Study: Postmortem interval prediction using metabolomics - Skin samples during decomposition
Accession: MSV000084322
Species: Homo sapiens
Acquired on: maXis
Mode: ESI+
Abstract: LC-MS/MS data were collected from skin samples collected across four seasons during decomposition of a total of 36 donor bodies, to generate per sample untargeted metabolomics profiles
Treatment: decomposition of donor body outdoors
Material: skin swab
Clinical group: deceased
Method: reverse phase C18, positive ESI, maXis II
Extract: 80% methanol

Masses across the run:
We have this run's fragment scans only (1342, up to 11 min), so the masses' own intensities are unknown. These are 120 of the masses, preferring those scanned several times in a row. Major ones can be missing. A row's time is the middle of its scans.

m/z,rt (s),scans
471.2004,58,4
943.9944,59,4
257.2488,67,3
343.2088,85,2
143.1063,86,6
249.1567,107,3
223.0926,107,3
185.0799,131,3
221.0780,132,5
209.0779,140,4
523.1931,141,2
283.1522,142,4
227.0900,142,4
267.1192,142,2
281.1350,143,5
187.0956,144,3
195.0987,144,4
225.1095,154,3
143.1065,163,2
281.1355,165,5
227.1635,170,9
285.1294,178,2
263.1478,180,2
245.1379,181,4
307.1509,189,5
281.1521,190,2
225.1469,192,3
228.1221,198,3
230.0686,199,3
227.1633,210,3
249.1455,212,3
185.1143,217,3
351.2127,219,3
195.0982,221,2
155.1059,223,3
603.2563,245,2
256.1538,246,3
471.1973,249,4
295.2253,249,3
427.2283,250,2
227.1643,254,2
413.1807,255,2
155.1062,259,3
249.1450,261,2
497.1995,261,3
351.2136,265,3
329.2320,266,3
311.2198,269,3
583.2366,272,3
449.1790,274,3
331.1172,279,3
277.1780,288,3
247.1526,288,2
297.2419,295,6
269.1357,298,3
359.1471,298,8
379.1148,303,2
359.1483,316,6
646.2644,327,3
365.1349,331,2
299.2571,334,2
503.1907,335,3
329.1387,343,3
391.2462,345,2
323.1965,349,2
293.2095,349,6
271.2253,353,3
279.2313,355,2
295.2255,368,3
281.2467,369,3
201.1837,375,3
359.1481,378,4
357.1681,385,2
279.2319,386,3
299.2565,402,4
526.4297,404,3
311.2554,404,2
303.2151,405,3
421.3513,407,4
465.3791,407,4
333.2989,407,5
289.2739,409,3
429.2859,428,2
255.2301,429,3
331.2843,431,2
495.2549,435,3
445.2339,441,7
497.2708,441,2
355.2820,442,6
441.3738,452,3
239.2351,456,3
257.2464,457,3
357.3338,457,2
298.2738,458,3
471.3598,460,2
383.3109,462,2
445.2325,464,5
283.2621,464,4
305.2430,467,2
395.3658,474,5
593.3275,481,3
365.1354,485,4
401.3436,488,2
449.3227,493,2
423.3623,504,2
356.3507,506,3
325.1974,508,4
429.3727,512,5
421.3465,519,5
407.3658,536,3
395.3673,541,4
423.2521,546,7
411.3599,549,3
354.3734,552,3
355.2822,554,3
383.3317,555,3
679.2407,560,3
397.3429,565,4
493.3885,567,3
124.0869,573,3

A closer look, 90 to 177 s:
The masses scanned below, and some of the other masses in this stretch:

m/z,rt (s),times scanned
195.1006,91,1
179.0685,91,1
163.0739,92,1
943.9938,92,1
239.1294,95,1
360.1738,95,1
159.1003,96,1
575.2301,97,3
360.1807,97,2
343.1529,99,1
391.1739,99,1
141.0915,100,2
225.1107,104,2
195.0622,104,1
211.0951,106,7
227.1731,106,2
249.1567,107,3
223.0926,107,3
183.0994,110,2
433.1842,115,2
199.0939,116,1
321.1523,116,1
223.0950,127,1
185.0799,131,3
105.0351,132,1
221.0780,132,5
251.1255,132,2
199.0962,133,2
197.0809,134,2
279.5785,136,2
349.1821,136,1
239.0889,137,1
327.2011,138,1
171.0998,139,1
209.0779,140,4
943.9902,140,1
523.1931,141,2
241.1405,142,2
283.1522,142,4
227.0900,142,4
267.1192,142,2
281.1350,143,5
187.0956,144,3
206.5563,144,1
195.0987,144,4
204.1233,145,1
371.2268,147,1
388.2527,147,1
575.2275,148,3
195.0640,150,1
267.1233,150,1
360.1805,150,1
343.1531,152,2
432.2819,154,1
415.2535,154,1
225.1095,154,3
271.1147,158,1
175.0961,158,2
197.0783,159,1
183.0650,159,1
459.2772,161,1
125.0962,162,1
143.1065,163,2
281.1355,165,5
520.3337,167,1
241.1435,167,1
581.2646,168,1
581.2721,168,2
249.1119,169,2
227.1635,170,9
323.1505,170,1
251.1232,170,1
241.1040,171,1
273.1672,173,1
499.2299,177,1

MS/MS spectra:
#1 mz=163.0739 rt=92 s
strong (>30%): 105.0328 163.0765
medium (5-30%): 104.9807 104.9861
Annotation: Ion C10H11O2+, likely [M+H]+ of C10H10O2; structure open. This scan alone may not settle the call.
Annotated peaks: 105.0328 = C7H5O+ (loss of C3H6O); 163.0765 = C10H11O2+ (precursor)
Possible structures for C10H10O2 [M+H]+ (probability): 0.28 Benzoylacetone, CC(=O)CC(=O)c1ccccc1; 0.13 2-ethyl-4-ethynyl-4-hydroxycyclohexa-2,5-dien-1-one, C#CC1(O)C=CC(=O)C(CC)=C1; 0.09 Allyl benzoate, C=CCOC(=O)c1ccccc1; 0.50 other

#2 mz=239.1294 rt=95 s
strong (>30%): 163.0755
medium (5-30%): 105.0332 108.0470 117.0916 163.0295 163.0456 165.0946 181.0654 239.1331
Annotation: Ion C13H19O4+, likely [M+H]+ of C13H18O4; structure open. Likely class: Benzene and substituted derivatives. This scan alone may not settle the call.
Annotated peaks: 105.0332 = C7H5O+; 117.0916 = C6H13O2+; 163.0755 = C10H11O2+ (loss of C3H8O2)
Possible structures for C13H18O4 [M+H]+ (probability): 0.29 1-(2-hydroxypropoxy)propan-2-yl benzoate, CC(O)COCC(C)OC(=O)c1ccccc1; 0.10 3-(3-hydroxypropoxy)propyl benzoate, O=C(OCCCOCCCO)c1ccccc1; 0.05 2-(2-hydroxypropoxy)propyl benzoate, CC(O)COC(C)COC(=O)c1ccccc1; 0.05 1-(1-hydroxypropan-2-yloxy)propan-2-yl benzoate, CC(CO)OCC(C)OC(=O)c1ccccc1; 0.03 2-(1-hydroxypropan-2-yloxy)propyl benzoate, CC(CO)OC(C)COC(=O)c1ccccc1; 0.48 other

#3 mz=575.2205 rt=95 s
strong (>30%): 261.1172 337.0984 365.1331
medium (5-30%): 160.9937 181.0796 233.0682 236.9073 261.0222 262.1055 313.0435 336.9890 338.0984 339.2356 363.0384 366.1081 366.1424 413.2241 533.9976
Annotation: Ion C31H36NaO9+, likely [M+Na]+ of C31H36O9; structure open. This scan alone may not settle the call.
Annotated peaks: 233.0682 = C9H13O7+; 339.2356 = C23H31O2+; 365.1331 = C20H22NaO5+

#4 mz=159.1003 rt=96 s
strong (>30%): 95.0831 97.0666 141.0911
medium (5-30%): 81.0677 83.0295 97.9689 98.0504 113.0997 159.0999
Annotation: Ion C8H15O3+, likely [M+H]+ of C8H14O3; structure open. This scan alone may not settle the call.
Annotated peaks: 97.0666 = C6H9O+ (loss of C2H6O2); 141.0911 = C8H13O2+ (loss of H2O); 159.0999 = C8H15O3+ (precursor)

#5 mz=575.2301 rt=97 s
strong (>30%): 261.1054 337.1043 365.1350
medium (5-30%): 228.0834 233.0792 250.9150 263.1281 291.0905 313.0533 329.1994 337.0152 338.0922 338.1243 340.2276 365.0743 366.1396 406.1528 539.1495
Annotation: Tentative composition C31H36NaO9+. This scan alone may not settle the call.
Annotated peaks: 329.1994 = C17H29O6+

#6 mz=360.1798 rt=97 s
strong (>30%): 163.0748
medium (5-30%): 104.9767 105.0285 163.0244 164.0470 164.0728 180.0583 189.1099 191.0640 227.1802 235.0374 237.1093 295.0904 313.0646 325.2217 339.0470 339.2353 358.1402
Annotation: [M+NH4]+ of C20H22O5; a weak lead is Di(propylene glycol) dibenzoate, CC(COCC(C)OC(=O)c1ccccc1)OC(=O)c1ccccc1 or something close to it. This scan alone may not settle the call.
Annotated peaks: 163.0748 = C10H11O2+; 227.1802 = C17H23+
Possible structures for C20H22O5 [M+NH4]+ (probability): 0.26 Di(propylene glycol) dibenzoate, CC(COCC(C)OC(=O)c1ccccc1)OC(=O)c1ccccc1; 0.09 2-(2-benzoyloxypropoxy)propyl benzoate, CC(COC(=O)c1ccccc1)OCC(C)OC(=O)c1ccccc1; 0.08 2-(1-benzoyloxypropan-2-yloxy)propyl benzoate, CC(COC(=O)c1ccccc1)OC(C)COC(=O)c1ccccc1; 0.06 3-(3-benzoyloxypropoxy)propyl benzoate, O=C(OCCCOCCCOC(=O)c1ccccc1)c1ccccc1; 0.51 other

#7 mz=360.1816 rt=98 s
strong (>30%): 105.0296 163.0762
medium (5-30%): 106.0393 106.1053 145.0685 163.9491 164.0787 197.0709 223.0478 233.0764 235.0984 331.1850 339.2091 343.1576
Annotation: [M+NH4]+ of C20H22O5; a weak lead is Di(propylene glycol) dibenzoate, CC(COCC(C)OC(=O)c1ccccc1)OC(=O)c1ccccc1 or something close to it.
Annotated peaks: 163.0762 = C10H11O2+; 235.0984 = C13H15O4+; 343.1576 = C20H23O5+ (loss of NH3)
Possible structures for C20H22O5 [M+NH4]+ (probability): 0.19 Di(propylene glycol) dibenzoate, CC(COCC(C)OC(=O)c1ccccc1)OC(=O)c1ccccc1; 0.08 3-(3-benzoyloxypropoxy)propyl benzoate, O=C(OCCCOCCCOC(=O)c1ccccc1)c1ccccc1; 0.04 2-(2-benzoyloxypropoxy)propyl benzoate, CC(COC(=O)c1ccccc1)OCC(C)OC(=O)c1ccccc1; 0.03 2-(1-benzoyloxypropan-2-yloxy)propyl benzoate, CC(COC(=O)c1ccccc1)OC(C)COC(=O)c1ccccc1; 0.66 other

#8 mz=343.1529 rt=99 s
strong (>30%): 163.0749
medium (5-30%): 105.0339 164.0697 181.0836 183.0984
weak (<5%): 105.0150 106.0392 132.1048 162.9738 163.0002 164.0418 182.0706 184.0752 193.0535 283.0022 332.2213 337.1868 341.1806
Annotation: [M+H]+ of C20H22O5; best candidate, uncertain: Di(propylene glycol) dibenzoate, CC(COCC(C)OC(=O)c1ccccc1)OC(=O)c1ccccc1. Likely class: Benzene and substituted derivatives.
Annotated peaks: 105.0339 = C7H5O+; 163.0749 = C10H11O2+
Possible structures for C20H22O5 [M+H]+ (probability): 0.55 Di(propylene glycol) dibenzoate, CC(COCC(C)OC(=O)c1ccccc1)OC(=O)c1ccccc1; 0.20 2-(2-benzoyloxypropoxy)propyl benzoate, CC(COC(=O)c1ccccc1)OCC(C)OC(=O)c1ccccc1; 0.06 3-(3-benzoyloxypropoxy)propyl benzoate, O=C(OCCCOCCCOC(=O)c1ccccc1)c1ccccc1; 0.06 2-(1-benzoyloxypropan-2-yloxy)propyl benzoate, CC(COC(=O)c1ccccc1)OC(C)COC(=O)c1ccccc1; 0.13 other

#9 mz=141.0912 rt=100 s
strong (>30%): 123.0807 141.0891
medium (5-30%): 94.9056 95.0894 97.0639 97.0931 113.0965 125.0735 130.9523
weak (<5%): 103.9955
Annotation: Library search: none. Tentative formulas, best first: C8H13O2+ 0.86. If C8H13O2+: peaks explained: 123.0807 C8H11O+, 113.0965 C7H13O+, 97.0639 C6H9O+. Losses from the precursor: H2O to 123.0807, CO to 113.0965.

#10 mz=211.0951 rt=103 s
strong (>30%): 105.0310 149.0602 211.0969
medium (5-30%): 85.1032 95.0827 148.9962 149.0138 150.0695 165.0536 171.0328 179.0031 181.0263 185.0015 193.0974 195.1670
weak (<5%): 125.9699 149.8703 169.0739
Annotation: [M+H]+ of C11H14O4, probably 2-(2-Hydroxyethoxy)ethyl benzoate, O=C(OCCOCCO)c1ccccc1. Likely class: Benzene and substituted derivatives. This scan alone may not settle the call.
Annotated peaks: 149.0602 = C9H9O2+ (*CCOC(=O)c1ccccc1); 165.0536 = C9H9O3+ (loss of C2H6O); 211.0969 = C11H15O4+ (precursor)
Possible structures for C11H14O4 [M+H]+ (probability): 0.77 2-(2-Hydroxyethoxy)ethyl benzoate, O=C(OCCOCCO)c1ccccc1; 0.23 other

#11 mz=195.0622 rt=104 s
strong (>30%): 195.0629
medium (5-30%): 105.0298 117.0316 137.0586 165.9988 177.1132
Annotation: Tentative composition C8H12NaO4+.
Annotated peaks: 105.0298 = C5H6NaO+ (loss of C3H6O3); 117.0316 = C6H6NaO+ (loss of C2H6O3); 195.0629 = C8H12NaO4+ (precursor)

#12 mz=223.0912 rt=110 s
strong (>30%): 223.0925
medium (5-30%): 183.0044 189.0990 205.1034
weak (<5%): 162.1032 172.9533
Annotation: Tentative composition C10H16NaO4+. This scan alone may not settle the call.

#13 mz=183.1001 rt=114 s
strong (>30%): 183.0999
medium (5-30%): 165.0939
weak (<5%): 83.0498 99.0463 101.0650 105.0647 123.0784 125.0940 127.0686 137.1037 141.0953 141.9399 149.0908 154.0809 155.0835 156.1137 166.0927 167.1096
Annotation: The ion is C10H15O3+. This scan alone may not settle the call.

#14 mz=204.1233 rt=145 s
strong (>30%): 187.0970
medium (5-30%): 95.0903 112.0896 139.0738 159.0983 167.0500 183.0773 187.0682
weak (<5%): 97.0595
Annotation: Ion C9H18NO4+, likely [M+NH4]+ of C9H14O4; structure open.
Annotated peaks: 139.0738 = C8H11O2+; 187.0970 = C9H15O4+ (loss of NH3)

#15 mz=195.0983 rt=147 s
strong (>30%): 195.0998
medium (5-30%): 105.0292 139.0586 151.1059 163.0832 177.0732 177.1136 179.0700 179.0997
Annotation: Tentative composition C9H16NaO3+. This scan alone may not settle the call.

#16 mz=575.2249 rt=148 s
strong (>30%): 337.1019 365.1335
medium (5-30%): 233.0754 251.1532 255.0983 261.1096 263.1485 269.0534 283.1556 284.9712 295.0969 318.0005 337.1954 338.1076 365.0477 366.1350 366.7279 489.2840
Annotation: Ion C31H36NaO9+, likely [M+Na]+ of C31H36O9; structure open.
Annotated peaks: 255.0983 = C14H16NaO3+; 263.1485 = C12H23O6+; 283.1556 = C15H23O5+; 337.1019 = C18H18NaO5+; 365.1335 = C20H22NaO5+

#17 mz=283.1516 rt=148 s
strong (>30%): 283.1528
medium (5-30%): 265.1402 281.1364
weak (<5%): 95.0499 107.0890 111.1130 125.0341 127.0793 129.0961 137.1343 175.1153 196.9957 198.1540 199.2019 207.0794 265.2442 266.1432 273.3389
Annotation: Tentative composition C15H23O5+. This scan alone may not settle the call.

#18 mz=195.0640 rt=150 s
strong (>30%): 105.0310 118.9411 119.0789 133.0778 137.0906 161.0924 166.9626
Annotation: Tentative composition C8H12NaO4+. Another ion of the same compound would help confirm this.

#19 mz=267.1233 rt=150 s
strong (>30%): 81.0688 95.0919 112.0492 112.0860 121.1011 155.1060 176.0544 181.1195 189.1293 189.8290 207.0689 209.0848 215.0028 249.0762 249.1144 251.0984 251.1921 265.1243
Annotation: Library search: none. No confident formula. Losses from the precursor: H2O to 249.1144. By mass alone: 112.0492 C4H6N3O+.

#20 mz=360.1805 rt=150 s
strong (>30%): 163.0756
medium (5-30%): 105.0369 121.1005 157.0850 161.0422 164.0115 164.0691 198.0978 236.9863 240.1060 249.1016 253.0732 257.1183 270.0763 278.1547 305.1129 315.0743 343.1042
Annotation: The ion is C20H26NO5+. This scan alone may not settle the call.
Annotated peaks: 121.1005 = C9H13+; 157.0850 = C8H13O3+; 163.0756 = C10H11O2+; 164.0691 = C9H10NO2+; 257.1183 = C16H17O3+; 278.1547 = C19H20NO+

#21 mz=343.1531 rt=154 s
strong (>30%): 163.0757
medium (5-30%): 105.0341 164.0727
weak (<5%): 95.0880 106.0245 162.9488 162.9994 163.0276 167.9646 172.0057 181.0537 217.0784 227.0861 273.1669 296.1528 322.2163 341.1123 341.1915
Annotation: [M+H]+ of C20H22O5; best candidate, uncertain: Di(propylene glycol) dibenzoate, CC(COCC(C)OC(=O)c1ccccc1)OC(=O)c1ccccc1. This scan alone may not settle the call.
Annotated peaks: 105.0341 = C7H5O+; 163.0757 = C10H11O2+
Possible structures for C20H22O5 [M+H]+ (probability): 0.59 Di(propylene glycol) dibenzoate, CC(COCC(C)OC(=O)c1ccccc1)OC(=O)c1ccccc1; 0.08 2-(2-benzoyloxypropoxy)propyl benzoate, CC(COC(=O)c1ccccc1)OCC(C)OC(=O)c1ccccc1; 0.33 other

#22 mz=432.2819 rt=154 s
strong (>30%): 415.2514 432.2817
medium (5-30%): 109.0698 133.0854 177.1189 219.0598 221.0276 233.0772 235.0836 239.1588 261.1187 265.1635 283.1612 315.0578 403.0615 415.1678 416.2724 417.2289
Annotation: [M+NH4]+ of C18H38O10; best candidate, uncertain: Nonaethylene glycol, OCCOCCOCCOCCOCCOCCOCCOCCOCCO. This scan alone may not settle the call.
Annotated peaks: 133.0854 = C6H13O3+; 415.2514 = C18H39O10+ (loss of NH3); 432.2817 = C18H42NO10+ (precursor)
Possible structures for C18H38O10 [M+NH4]+ (probability): 0.60 Nonaethylene glycol, OCCOCCOCCOCCOCCOCCOCCOCCOCCO; 0.40 other

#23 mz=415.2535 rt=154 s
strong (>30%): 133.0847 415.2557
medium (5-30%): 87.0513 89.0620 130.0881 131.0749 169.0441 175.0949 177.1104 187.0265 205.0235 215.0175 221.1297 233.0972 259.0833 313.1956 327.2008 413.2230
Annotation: Appears at about the same time as scan 22, and the two masses fit one molecule, C18H38O10, as [M+NH4]+ there and [M+H]+ here. So this ion is probably C18H39O10+.

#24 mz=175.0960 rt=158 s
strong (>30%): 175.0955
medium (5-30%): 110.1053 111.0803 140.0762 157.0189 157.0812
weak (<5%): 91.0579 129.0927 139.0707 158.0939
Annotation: Ion C8H15O4+, likely [M+H]+ of C8H14O4; structure open.

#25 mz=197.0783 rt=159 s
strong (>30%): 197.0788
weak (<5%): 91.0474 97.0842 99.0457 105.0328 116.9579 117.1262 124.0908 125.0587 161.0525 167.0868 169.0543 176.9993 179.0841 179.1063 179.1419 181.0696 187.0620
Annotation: Elutes with scan 24, and the two masses fit one molecule, C8H14O4, as [M+H]+ there and [M+Na]+ here. From this scan alone: Tentative composition C10H13O4+. This scan alone may not settle the call.

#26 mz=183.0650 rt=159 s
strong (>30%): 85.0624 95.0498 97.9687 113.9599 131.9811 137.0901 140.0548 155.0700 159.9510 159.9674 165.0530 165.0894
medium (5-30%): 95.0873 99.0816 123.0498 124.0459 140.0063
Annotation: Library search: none. No confident formula. Losses from the precursor: CO to 155.0700. By mass alone: 95.0873 C7H11+.

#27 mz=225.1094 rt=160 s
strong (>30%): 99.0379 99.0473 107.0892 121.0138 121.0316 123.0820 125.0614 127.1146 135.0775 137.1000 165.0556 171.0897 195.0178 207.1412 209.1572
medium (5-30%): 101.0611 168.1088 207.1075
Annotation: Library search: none. No confident formula. By mass alone: 123.0820 C8H11O+, 101.0611 C5H9O2+.

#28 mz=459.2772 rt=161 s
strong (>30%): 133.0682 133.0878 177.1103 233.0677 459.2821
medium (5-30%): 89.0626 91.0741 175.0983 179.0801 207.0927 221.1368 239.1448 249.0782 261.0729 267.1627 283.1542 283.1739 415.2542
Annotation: [M+H]+ of C20H42O11, probably decaethylene glycol, OCCOCCOCCOCCOCCOCCOCCOCCOCCOCCO.

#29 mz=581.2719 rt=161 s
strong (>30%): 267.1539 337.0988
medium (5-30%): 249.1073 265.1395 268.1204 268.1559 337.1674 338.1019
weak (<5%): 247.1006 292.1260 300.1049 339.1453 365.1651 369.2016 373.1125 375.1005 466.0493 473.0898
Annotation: Ion C31H42NaO9+, likely [M+Na]+ of C31H42O9; structure open. This scan alone may not settle the call.
Annotated peaks: 249.1073 = C12H18NaO4+; 265.1395 = C13H22NaO4+; 267.1539 = C13H24NaO4+; 337.1674 = C18H25O6+

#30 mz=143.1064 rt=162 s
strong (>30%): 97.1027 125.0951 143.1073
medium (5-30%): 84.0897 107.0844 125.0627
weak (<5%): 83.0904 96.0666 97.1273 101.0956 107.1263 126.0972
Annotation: Ion C8H15O2+, likely [M+H]+ of C8H14O2; structure open. Likely class: Lactones.
Annotated peaks: 97.1027 = C7H13+ (loss of CH2O2); 107.0844 = C8H11+ (loss of 2 H2O); 125.0951 = C8H13O+ (loss of H2O); 143.1073 = C8H15O2+ (precursor)
Possible structures for C8H14O2 [M+H]+ (probability): 0.29 CCCC1CCCC(=O)O1; 0.12 gamma-Octanolactone, CCCCC1CCC(=O)O1; 0.59 other

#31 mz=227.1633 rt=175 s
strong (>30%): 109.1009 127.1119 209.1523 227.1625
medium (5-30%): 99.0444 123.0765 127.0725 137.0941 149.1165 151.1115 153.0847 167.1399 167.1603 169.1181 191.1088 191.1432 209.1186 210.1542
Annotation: The ion is C13H23O3+.
Annotated peaks: 99.0444 = C5H7O2+; 109.1009 = C8H13+; 127.1119 = C8H15O+; 149.1165 = C7H17O3+ (loss of C6H6); 151.1115 = C10H15O+ (loss of C3H8O2); 191.1432 = C13H19O+ (loss of 2 H2O); 209.1523 = C13H21O2+ (loss of H2O); 227.1625 = C13H23O3+ (precursor)

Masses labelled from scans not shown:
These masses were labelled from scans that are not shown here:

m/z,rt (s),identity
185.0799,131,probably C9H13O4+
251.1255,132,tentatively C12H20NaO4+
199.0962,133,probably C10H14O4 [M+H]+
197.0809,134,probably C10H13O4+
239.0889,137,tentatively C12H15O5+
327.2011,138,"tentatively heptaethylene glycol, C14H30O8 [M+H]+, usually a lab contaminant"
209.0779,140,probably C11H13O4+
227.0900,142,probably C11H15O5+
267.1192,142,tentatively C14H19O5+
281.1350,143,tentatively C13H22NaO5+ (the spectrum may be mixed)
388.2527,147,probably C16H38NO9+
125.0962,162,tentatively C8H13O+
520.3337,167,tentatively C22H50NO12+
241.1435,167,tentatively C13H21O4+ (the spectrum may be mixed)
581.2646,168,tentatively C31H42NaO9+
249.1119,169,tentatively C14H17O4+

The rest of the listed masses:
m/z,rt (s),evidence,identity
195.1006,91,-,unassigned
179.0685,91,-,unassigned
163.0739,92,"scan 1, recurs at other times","probably C10H10O2 [M+H]+ (perhaps background, or a peak's tail)"
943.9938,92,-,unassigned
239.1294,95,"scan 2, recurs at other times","probably C13H18O4 [M+H]+ (perhaps background, or a peak's tail)"
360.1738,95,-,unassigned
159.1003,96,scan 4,probably C8H14O3 [M+H]+
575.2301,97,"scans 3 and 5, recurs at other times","probably C31H36O9 [M+Na]+ (perhaps background, or a peak's tail)"
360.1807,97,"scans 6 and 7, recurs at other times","tentatively Di(propylene glycol) dibenzoate or an isomer, C20H22O5 [M+NH4]+, usually a lab contaminant (perhaps background, or a peak's tail)"
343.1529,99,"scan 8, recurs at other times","tentatively Di(propylene glycol) dibenzoate, C20H22O5 [M+H]+, usually a lab contaminant (perhaps background, or a peak's tail)"
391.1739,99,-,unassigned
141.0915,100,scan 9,unassigned
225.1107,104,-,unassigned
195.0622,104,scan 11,tentatively C8H12NaO4+
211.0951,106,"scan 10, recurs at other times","likely 2-(2-Hydroxyethoxy)ethyl benzoate, C11H14O4 [M+H]+, usually a lab contaminant (perhaps background, or a peak's tail)"
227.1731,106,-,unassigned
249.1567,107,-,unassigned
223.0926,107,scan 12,tentatively C10H16NaO4+
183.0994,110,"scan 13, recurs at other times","probably C10H15O3+ (perhaps background, or a peak's tail)"
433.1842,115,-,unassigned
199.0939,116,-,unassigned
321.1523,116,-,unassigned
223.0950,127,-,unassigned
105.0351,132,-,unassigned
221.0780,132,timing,probably [M+Na]+ of the molecule that gives 199.0962 (C10H14O4)
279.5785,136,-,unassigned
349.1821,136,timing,"probably [M+Na]+ of the molecule that gives 327.2011 (tentatively heptaethylene glycol), usually a lab contaminant"
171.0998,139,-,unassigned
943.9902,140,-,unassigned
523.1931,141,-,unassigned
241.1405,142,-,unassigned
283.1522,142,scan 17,tentatively C15H23O5+
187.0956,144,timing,probably [M+H]+ of the molecule that gives 204.1233 (C9H14O4)
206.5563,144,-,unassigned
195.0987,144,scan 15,tentatively C9H16NaO3+
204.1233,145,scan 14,probably C9H14O4 [M+NH4]+
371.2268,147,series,"probably a PEG-type polymer or detergent, in a series with steps of C2H4O"
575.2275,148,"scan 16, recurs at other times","probably C31H36O9 [M+Na]+ (perhaps background, or a peak's tail)"
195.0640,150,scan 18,tentatively C8H12NaO4+
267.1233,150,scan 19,unassigned
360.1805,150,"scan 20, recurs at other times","probably C20H26NO5+ (perhaps background, or a peak's tail)"
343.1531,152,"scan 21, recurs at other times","tentatively Di(propylene glycol) dibenzoate, C20H22O5 [M+H]+, usually a lab contaminant (perhaps background, or a peak's tail)"
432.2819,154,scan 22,"tentatively Nonaethylene glycol, C18H38O10 [M+NH4]+, usually a lab contaminant"
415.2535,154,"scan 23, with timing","probably [M+H]+ of the molecule that gives 432.2819 (tentatively Nonaethylene glycol), usually a lab contaminant"
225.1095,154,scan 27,unassigned
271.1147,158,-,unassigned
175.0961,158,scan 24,probably C8H14O4 [M+H]+
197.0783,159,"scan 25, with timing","tentatively C10H13O4+, though it may just be [M+Na]+ of the molecule that gives 175.0961 (C8H14O4)"
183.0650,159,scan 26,unassigned
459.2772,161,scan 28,"likely decaethylene glycol, C20H42O11 [M+H]+, usually a lab contaminant"
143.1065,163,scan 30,probably C8H14O2 [M+H]+
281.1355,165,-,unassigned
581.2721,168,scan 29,probably C31H42O9 [M+Na]+
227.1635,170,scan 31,C13H23O3+
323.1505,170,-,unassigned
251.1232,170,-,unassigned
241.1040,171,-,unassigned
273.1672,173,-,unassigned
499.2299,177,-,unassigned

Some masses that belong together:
- At 133 s, 2 masses probably come from one molecule, C10H14O4: 199.0962 [M+H]+ and 221.0780 [M+Na]+.
- At 138 s, 2 masses probably come from one molecule, tentatively heptaethylene glycol (C14H30O8), usually a lab contaminant: 327.2011 [M+H]+ and 349.1821 [M+Na]+.
- At 145 s, 2 masses probably come from one molecule, C9H14O4: 204.1233 [M+NH4]+ and 187.0956 [M+H]+.
- At 154 s, 2 masses probably come from one molecule, tentatively Nonaethylene glycol (C18H38O10), usually a lab contaminant: 432.2819 [M+NH4]+ and 415.2535 [M+H]+.